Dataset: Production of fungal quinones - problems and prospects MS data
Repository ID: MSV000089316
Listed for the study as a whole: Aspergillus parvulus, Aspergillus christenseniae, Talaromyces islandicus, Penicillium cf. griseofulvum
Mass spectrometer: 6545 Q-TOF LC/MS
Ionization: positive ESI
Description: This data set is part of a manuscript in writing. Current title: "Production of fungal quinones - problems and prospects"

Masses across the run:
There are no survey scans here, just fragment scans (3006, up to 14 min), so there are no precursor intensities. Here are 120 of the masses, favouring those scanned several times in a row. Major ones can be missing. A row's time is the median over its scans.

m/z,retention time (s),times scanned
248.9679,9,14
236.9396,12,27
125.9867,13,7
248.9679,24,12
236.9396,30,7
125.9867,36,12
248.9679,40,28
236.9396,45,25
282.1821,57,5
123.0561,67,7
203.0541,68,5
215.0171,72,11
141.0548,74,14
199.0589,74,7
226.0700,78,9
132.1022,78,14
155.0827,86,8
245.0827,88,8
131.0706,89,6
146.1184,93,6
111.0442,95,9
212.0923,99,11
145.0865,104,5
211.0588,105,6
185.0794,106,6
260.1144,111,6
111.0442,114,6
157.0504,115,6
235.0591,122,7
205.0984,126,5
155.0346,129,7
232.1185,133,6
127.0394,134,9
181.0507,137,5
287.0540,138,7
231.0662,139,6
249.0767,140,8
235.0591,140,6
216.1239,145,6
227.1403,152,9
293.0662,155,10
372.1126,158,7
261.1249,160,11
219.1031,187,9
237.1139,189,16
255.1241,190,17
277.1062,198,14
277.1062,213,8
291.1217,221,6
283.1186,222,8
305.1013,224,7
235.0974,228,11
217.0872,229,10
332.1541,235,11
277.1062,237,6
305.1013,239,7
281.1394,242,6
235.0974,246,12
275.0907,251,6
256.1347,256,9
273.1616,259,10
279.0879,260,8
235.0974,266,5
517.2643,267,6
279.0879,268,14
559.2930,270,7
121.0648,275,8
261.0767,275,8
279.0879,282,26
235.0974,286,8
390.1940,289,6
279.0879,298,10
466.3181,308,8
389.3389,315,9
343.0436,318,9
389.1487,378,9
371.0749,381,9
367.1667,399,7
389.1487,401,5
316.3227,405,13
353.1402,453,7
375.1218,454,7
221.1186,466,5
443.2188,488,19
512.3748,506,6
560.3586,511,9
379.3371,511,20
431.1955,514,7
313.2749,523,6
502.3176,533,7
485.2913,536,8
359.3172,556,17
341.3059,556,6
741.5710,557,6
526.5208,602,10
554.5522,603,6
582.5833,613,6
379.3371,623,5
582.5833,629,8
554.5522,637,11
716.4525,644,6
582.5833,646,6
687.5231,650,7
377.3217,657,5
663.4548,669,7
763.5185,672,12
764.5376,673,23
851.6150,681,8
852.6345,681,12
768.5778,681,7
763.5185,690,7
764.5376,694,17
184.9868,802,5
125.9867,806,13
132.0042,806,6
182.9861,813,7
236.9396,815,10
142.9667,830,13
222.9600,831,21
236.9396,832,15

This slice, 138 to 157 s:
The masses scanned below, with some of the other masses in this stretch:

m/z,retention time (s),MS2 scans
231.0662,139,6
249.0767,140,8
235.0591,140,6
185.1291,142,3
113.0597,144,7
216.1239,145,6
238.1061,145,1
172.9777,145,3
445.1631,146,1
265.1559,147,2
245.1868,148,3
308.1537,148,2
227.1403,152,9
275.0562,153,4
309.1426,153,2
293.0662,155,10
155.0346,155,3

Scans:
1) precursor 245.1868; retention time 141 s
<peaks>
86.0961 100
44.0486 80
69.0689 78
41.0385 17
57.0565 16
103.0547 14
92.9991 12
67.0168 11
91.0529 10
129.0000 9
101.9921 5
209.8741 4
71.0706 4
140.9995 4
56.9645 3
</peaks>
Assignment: Ion C12H25N2O3+, likely [M+H]+ of C12H24N2O3; structure open. Estimated probability 0.97. Class: Carboxylic acids and derivatives.
Peak assignments:
  41.0385 C3H5+
  44.0486 C2H6N+
  67.0168 C4H3O+
  69.0689 C5H9+
  86.0961 C5H12N+
  91.0529 C7H7+
  103.0547 C8H7+

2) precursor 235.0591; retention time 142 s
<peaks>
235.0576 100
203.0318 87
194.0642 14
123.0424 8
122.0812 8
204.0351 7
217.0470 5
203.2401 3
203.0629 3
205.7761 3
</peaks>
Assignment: Ion formula probably C10H12NaO5+. Estimated probability 0.60.
Peak assignments:
  203.0318 C9H8NaO4+ loss of CH4O
  217.0470 C10H10NaO4+ loss of H2O
  235.0576 precursor

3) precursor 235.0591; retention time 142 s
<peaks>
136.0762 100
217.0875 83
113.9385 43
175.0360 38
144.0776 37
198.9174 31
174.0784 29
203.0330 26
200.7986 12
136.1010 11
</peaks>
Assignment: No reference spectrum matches. Formula: undetermined. Precursor loses C2H4O2 to 175.0360.

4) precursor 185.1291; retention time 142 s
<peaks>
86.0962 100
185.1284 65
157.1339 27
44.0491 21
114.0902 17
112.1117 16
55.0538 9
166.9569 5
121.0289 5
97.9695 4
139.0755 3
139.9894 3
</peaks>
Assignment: The ion is C9H17N2O2+. Estimated probability 1.00. Class: Carboxylic acids and derivatives.
Peak assignments:
  44.0491 C2H6N+
  55.0538 C4H7+
  86.0962 C5H12N+ loss of C4H5NO2
  112.1117 C7H14N+ loss of C2H3NO2
  114.0902 C6H12NO+ loss of C3H5NO
  157.1339 C8H17N2O+ loss of CO
  185.1284 precursor

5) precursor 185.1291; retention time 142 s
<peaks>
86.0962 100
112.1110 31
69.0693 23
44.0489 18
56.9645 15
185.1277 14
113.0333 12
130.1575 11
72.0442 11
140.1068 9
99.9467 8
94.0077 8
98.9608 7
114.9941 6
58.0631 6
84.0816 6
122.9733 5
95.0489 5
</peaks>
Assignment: Ion C9H17N2O2+, likely [M+H]+ of C9H16N2O2; structure open. Estimated probability 0.92. Class: Carboxylic acids and derivatives.
Peak assignments:
  44.0489 C2H6N+
  69.0693 C5H9+
  72.0442 C3H6NO+
  86.0962 C5H12N+ loss of C4H5NO2
  95.0489 C6H7O+ loss of C3H10N2O
  112.1110 C7H14N+ loss of C2H3NO2
  113.0333 C4H5N2O2+ loss of C5H12
  140.1068 C8H14NO+ loss of CH3NO
  185.1277 precursor
Candidates for C9H16N2O2 [M+H]+, with the chance of each:
  3-[(2S)-Butan-2-yl]-6-methylpiperazine-2,5-dione, CCC(C)C1NC(=O)C(C)NC1=O, p=31%
  3-methyl-6-(2-methylpropyl)piperazine-2,5-dione, CC(C)CC1NC(=O)C(C)NC1=O, p=7%
  not listed, p=62%

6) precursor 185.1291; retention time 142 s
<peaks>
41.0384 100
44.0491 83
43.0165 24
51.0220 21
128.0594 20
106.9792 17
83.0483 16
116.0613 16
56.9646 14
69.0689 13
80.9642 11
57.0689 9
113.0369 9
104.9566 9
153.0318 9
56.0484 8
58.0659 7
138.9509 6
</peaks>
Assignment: Ion C9H17N2O2+, likely [M+H]+ of C9H16N2O2; structure open. Estimated probability 0.82.
Peak assignments:
  41.0384 C3H5+
  44.0491 C2H6N+
  51.0220 C4H3+
  56.0484 C3H6N+
  57.0689 C4H9+
  58.0659 C3H8N+
  69.0689 C5H9+
  83.0483 C5H7O+
  116.0613 C9H8+•
Candidates for C9H16N2O2 [M+H]+, with the chance of each:
  Apronal, C=CCC(C(=O)NC(N)=O)C(C)C, p=13%
  not listed, p=87%

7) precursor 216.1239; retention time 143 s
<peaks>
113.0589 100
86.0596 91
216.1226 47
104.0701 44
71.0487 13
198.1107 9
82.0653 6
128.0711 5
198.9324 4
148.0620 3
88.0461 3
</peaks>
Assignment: Ion C10H18NO4+, likely [M+H]+ of C10H17NO4; structure open. Estimated probability 0.93. Class: Carboxylic acids and derivatives.
Peak assignments:
  71.0487 C4H7O+
  82.0653 C5H8N+
  86.0596 C4H8NO+
  104.0701 C4H10NO2+
  113.0589 C6H9O2+
  128.0711 C6H10NO2+ loss of C4H8O2
  198.1107 C10H16NO3+ loss of H2O
  216.1226 precursor
Candidates for C10H17NO4 [M+H]+, with the chance of each:
  Fuscoatramide, CC(=CC(=O)NCCCC(=O)O)CCO, p=22%
  CC(=O)CCCC(=O)NCCCC(=O)O (in silico), p=5%
  not listed, p=73%

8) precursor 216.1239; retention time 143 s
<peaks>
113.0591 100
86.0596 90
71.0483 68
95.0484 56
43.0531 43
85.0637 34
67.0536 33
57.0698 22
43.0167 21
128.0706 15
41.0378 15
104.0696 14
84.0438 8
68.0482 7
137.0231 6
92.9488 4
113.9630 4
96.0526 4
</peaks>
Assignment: Ion C10H18NO4+, likely [M+H]+ of C10H17NO4; structure open. Estimated probability 0.89. Class: Carboxylic acids and derivatives.
Peak assignments:
  41.0378 C3H5+
  43.0167 C2H3O+
  43.0531 C3H7+
  57.0698 C4H9+
  67.0536 C5H7+
  68.0482 C4H6N+
  71.0483 C4H7O+
  84.0438 C4H6NO+
  85.0637 C5H9O+
  86.0596 C4H8NO+
  95.0484 C6H7O+
  104.0696 C4H10NO2+
  113.0591 C6H9O2+
  128.0706 C6H10NO2+ loss of C4H8O2
Candidates for C10H17NO4 [M+H]+, with the chance of each:
  Fuscoatramide, CC(=CC(=O)NCCCC(=O)O)CCO, p=22%
  CC(=O)CCCC(=O)NCCCC(=O)O (in silico), p=5%
  not listed, p=73%

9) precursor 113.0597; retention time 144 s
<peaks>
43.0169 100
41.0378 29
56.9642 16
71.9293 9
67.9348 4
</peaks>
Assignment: The ion is C6H9O2+. Estimated probability 1.00.
Peak assignments:
  41.0378 C3H5+ loss of C3H4O2
  43.0169 C2H3O+ loss of C4H6O
Candidates, with the chance of each:
  Mevalolactone, CC1(O)CCOC(=O)C1 as [M+H-H2O]+, p=21%
  1,3-Cyclohexanedione, O=C1CCCC(=O)C1 as [M+H]+, p=4%
  not listed, p=75%

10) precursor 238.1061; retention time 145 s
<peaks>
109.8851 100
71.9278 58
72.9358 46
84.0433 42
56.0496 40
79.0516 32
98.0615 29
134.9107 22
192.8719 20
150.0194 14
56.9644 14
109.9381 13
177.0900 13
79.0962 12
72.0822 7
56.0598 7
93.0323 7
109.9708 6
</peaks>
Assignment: Appears at about the same time as scan 7, and the two masses fit one molecule, C10H17NO4, as [M+H]+ there and [M+Na]+ here. So this ion is probably C10H17NNaO4+.

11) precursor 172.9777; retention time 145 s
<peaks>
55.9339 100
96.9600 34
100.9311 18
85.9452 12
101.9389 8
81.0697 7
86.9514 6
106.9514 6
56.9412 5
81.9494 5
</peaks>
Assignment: Likely inorganic or metal-containing ion. Estimated probability 0.80.

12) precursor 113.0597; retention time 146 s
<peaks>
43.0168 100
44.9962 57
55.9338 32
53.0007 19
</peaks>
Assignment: Ion C6H9O2+, likely [M+H]+ of C6H8O2; structure open. Estimated probability 0.77.
Peak assignments:
  43.0168 C2H3O+ loss of C4H6O
  44.9962 CHO2+ loss of C5H8

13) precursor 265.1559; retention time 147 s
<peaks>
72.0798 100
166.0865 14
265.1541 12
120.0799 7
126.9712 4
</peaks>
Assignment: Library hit: Valylphenylalanine; C14H20N2O3; [M+H]+; CC(C)C(N)C(=O)NC(Cc1ccccc1)C(=O)O. Class: Organic acids and derivatives / Carboxylic acids and derivatives.
Peak assignments:
  72.0798 C4H10N+ valine immonium
  120.0799 C8H10N+ phenylalanine immonium
  166.0865 C9H12NO2+ from *NC(Cc1ccccc1)C(=O)O
  265.1541 precursor

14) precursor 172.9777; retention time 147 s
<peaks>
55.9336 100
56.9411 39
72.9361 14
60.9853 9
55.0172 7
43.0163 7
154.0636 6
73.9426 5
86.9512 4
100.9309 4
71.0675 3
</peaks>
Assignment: Likely inorganic or metal-containing ion. Estimated probability 0.80.

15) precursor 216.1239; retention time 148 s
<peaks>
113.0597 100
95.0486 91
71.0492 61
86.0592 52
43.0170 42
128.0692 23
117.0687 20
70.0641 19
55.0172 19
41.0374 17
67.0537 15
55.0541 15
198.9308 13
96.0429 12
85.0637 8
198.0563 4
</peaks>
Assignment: The ion is C10H18NO4+. A better scan would help confirm this. Estimated probability 0.96.
Peak assignments:
  41.0374 C3H5+
  43.0170 C2H3O+
  55.0172 C3H3O+
  55.0541 C4H7+
  67.0537 C5H7+
  70.0641 C4H8N+
  71.0492 C4H7O+
  85.0637 C5H9O+
  86.0592 C4H8NO+
  95.0486 C6H7O+
  113.0597 C6H9O2+
  117.0687 C9H9+
  128.0692 C6H10NO2+ loss of C4H8O2
Candidates, with the chance of each:
  Ethylene glycol dimethacrylate, C=C(C)C(=O)OCCOC(=O)C(=C)C as [M+NH4]+, p=9%
  (3-methyl-6-oxooxan-3-yl) 2-methylprop-2-enoate, C=C(C)C(=O)OC1(C)CCC(=O)OC1 as [M+NH4]+, p=8%
  Fuscoatramide, CC(=CC(=O)NCCCC(=O)O)CCO as [M+H]+, p=7%
  (4-methyl-2-oxooxan-4-yl) 2-methylprop-2-enoate, C=C(C)C(=O)OC1(C)CCOC(=O)C1 as [M+NH4]+, p=4%
  not listed, p=72%

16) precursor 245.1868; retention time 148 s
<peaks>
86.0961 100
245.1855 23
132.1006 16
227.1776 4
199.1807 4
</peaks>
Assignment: [M+H]+ of C12H24N2O3; a weak lead is Leucylleucine, CC(C)CC(N)C(=O)NC(CC(C)C)C(=O)O or something close to it. Estimated probability 0.54. Class: Carboxylic acids and derivatives.
Peak assignments:
  86.0961 C5H12N+
  132.1006 C6H14NO2+
  245.1855 precursor

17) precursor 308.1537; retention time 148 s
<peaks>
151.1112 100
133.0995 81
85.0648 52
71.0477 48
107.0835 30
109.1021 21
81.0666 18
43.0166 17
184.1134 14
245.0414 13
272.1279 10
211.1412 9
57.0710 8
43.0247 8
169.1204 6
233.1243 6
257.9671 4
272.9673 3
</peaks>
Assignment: The ion is C13H26NO5S+. A better scan would help confirm this.

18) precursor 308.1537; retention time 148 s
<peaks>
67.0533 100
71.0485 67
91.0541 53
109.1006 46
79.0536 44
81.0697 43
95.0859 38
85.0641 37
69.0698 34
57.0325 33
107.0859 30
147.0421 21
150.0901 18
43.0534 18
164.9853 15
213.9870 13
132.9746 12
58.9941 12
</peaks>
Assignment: Ion C13H26NO5S+, likely [M+H]+ of C13H25NO5S; structure open. Estimated probability 0.94. Class: Carboxylic acids and derivatives.
Peak assignments:
  43.0534 C3H7+
  57.0325 C3H5O+
  58.9941 C2H3S+
  67.0533 C5H7+
  69.0698 C5H9+
  71.0485 C4H7O+
  79.0536 C6H7+
  81.0697 C6H9+
  85.0641 C5H9O+
  91.0541 C7H7+
  95.0859 C7H11+
  107.0859 C8H11+
  109.1006 C8H13+
  150.0901 C9H12NO+
  164.9853 C4H5O5S+

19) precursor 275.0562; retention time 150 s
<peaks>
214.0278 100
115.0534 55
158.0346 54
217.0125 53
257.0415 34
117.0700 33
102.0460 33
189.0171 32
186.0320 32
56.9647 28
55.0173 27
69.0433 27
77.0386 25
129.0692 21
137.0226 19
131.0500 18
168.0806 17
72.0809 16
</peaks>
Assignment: Ion C14H11O6+, likely [M+H]+ of C14H10O6; structure open.

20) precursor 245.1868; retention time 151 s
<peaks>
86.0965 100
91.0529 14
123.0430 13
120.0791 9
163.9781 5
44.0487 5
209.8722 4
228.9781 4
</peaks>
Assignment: [M+H]+ of C12H24N2O3; a weak lead is Leucylleucine, CC(C)CC(N)C(=O)NC(CC(C)C)C(=O)O or something close to it. Estimated probability 0.64. Class: Carboxylic acids and derivatives.
Peak assignments:
  44.0487 C2H6N+
  86.0965 C5H12N+
  91.0529 C7H7+
  123.0430 C7H7O2+

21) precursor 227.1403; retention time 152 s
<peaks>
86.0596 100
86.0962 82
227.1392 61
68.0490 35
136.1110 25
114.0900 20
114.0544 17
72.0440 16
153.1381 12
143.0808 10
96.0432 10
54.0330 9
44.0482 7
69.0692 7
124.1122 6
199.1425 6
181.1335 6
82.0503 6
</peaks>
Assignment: Formula C11H18N2O3, ion [M+H]+. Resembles cyclo(L-Leu-L-4-Hyp) (CC(C)CC1NC(=O)C2CC(O)CN2C1=O) but not peak for peak; possibly an isomer. Class: Organic acids and derivatives > Carboxylic acids and derivatives.
Peak assignments:
  68.0490 C4H6N+
  69.0692 C5H9+
  72.0440 C3H6NO+
  86.0596 C4H8NO+
  86.0962 C5H12N+
  96.0432 C5H6NO+
  114.0544 C5H8NO2+
  114.0900 C6H12NO+
  124.1122 C8H14N+
  136.1110 C9H14N+ loss of C2H5NO3
  143.0808 C6H11N2O2+ loss of C5H8O
  153.1381 C9H17N2+ loss of C2H2O3
  181.1335 C10H17N2O+ loss of CH2O2
  199.1425 C10H19N2O2+ loss of CO
  227.1392 precursor

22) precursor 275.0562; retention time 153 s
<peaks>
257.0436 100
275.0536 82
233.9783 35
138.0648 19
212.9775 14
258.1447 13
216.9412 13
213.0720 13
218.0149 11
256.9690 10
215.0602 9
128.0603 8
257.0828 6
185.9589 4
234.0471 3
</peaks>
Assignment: Ion C14H11O6+, likely [M+H]+ of C14H10O6; structure open.

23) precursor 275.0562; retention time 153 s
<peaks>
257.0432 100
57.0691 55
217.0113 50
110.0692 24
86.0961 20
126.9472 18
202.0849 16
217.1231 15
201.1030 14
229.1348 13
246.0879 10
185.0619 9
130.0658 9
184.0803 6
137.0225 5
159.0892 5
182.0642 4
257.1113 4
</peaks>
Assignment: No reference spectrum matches. Formula: undetermined. Precursor loses H2O to 257.0432. Small ions: 57.0691 C4H9+.

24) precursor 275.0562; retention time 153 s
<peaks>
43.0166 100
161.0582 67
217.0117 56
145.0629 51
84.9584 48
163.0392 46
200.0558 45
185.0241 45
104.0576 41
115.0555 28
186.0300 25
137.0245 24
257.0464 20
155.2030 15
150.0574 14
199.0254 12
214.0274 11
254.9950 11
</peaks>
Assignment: Ion formula probably C14H11O6+. A better scan would help confirm this.

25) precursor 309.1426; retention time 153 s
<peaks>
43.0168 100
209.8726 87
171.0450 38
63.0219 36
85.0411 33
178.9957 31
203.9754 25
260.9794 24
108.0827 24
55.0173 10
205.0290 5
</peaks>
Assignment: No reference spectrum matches. Formula: undetermined. Small ions: 55.0173 C3H3O+, 43.0168 C2H3O+.

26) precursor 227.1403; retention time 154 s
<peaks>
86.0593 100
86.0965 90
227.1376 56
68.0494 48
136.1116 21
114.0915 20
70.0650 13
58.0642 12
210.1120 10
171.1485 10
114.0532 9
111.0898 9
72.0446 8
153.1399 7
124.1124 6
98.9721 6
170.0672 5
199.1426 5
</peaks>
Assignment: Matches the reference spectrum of cyclo(L-Leu-L-4-Hyp). Formula C11H18N2O3, ion [M+H]+, structure CC(C)CC1NC(=O)C2CC(O)CN2C1=O. A positional isomer or stereoisomer could give the same spectrum. Compound class: Organic acids and derivatives > Carboxylic acids and derivatives.
Peak assignments:
  58.0642 C3H8N+
  68.0494 C4H6N+
  70.0650 C4H8N+
  72.0446 C3H6NO+
  86.0593 C4H8NO+
  86.0965 C5H12N+
  114.0915 C6H12NO+
  124.1124 C8H14N+
  136.1116 C9H14N+ loss of C2H5NO3
  171.1485 C9H19N2O+ loss of C2O2
  199.1426 C10H19N2O2+ loss of CO
  210.1120 C11H16NO3+ loss of NH3
  227.1376 precursor

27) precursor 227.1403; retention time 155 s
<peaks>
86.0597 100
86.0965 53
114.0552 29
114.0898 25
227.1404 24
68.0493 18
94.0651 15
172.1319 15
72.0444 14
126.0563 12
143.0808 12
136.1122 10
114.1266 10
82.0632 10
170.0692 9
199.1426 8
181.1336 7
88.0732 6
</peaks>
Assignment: Tentative: cyclo(L-Leu-L-4-Hyp) (C11H18N2O3, [M+H]+), CC(C)CC1NC(=O)C2CC(O)CN2C1=O, or a close isomer. Compound class: Organic acids and derivatives > Carboxylic acids and derivatives.
Peak assignments:
  68.0493 C4H6N+
  72.0444 C3H6NO+
  86.0597 C4H8NO+
  86.0965 C5H12N+
  114.0552 C5H8NO2+
  136.1122 C9H14N+ loss of C2H5NO3
  143.0808 C6H11N2O2+ loss of C5H8O
  181.1336 C10H17N2O+ loss of CH2O2
  199.1426 C10H19N2O2+ loss of CO
  227.1404 precursor

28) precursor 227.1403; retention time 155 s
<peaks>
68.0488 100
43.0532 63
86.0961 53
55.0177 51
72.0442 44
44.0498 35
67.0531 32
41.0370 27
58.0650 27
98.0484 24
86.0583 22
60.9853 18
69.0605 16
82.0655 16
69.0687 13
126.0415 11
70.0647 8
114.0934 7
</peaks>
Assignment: Ion C11H19N2O3+, likely [M+H]+ of C11H18N2O3; structure open. Estimated probability 0.91. Class: Carboxylic acids and derivatives.
Peak assignments:
  43.0532 C3H7+
  44.0498 C2H6N+
  55.0177 C3H3O+
  58.0650 C3H8N+
  67.0531 C5H7+
  68.0488 C4H6N+
  69.0687 C5H9+
  72.0442 C3H6NO+
  82.0655 C5H8N+
  86.0961 C5H12N+
  126.0415 C5H6N2O2+•
Candidates for C11H18N2O3 [M+H]+, with the chance of each:
  cyclo(L-Leu-L-4-Hyp), CC(C)CC1NC(=O)C2CC(O)CN2C1=O, p=35%
  CC(C)CC1NC(=O)C2C(O)CCN2C1=O, p=6%
  CC(C)CC1N=C(O)C2CCC(O)N2C1=O, p=6%
  not listed, p=53%

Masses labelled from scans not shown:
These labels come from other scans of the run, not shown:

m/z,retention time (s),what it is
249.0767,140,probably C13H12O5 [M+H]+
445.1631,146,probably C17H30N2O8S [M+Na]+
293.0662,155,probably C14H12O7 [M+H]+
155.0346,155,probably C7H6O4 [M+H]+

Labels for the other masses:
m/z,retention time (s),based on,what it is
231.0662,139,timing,probably [M+H-H2O]+ of the molecule that gives 249.0767 (C13H12O5)
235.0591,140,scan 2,tentatively C10H12NaO5+
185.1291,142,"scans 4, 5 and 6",probably C9H16N2O2 [M+H]+
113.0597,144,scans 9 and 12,probably C6H8O2 [M+H]+
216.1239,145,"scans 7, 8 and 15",probably C10H17NO4 [M+H]+
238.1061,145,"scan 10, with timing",probably [M+Na]+ of the molecule that gives 216.1239 (C10H17NO4)
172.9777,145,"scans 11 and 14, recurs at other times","probably an inorganic or metal-containing ion (perhaps background, or a peak's tail)"
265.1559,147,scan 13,"putatively Valylphenylalanine, C14H20N2O3 [M+H]+"
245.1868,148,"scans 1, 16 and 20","tentatively Leucylleucine or an isomer, C12H24N2O3 [M+H]+"
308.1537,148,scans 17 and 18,probably C13H25NO5S [M+H]+
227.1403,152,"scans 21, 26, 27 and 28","putatively cyclo(L-Leu-L-4-Hyp) or an isomer, C11H18N2O3 [M+H]+"
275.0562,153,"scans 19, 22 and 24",probably C14H10O6 [M+H]+
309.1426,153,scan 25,unlabelled

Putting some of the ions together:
- At 140 s, 2 masses probably come from one molecule, C13H12O5: 249.0767 [M+H]+ and 231.0662 [M+H-H2O]+.
- At 145 s, 2 masses probably come from one molecule, C10H17NO4: 216.1239 [M+H]+ and 238.1061 [M+Na]+.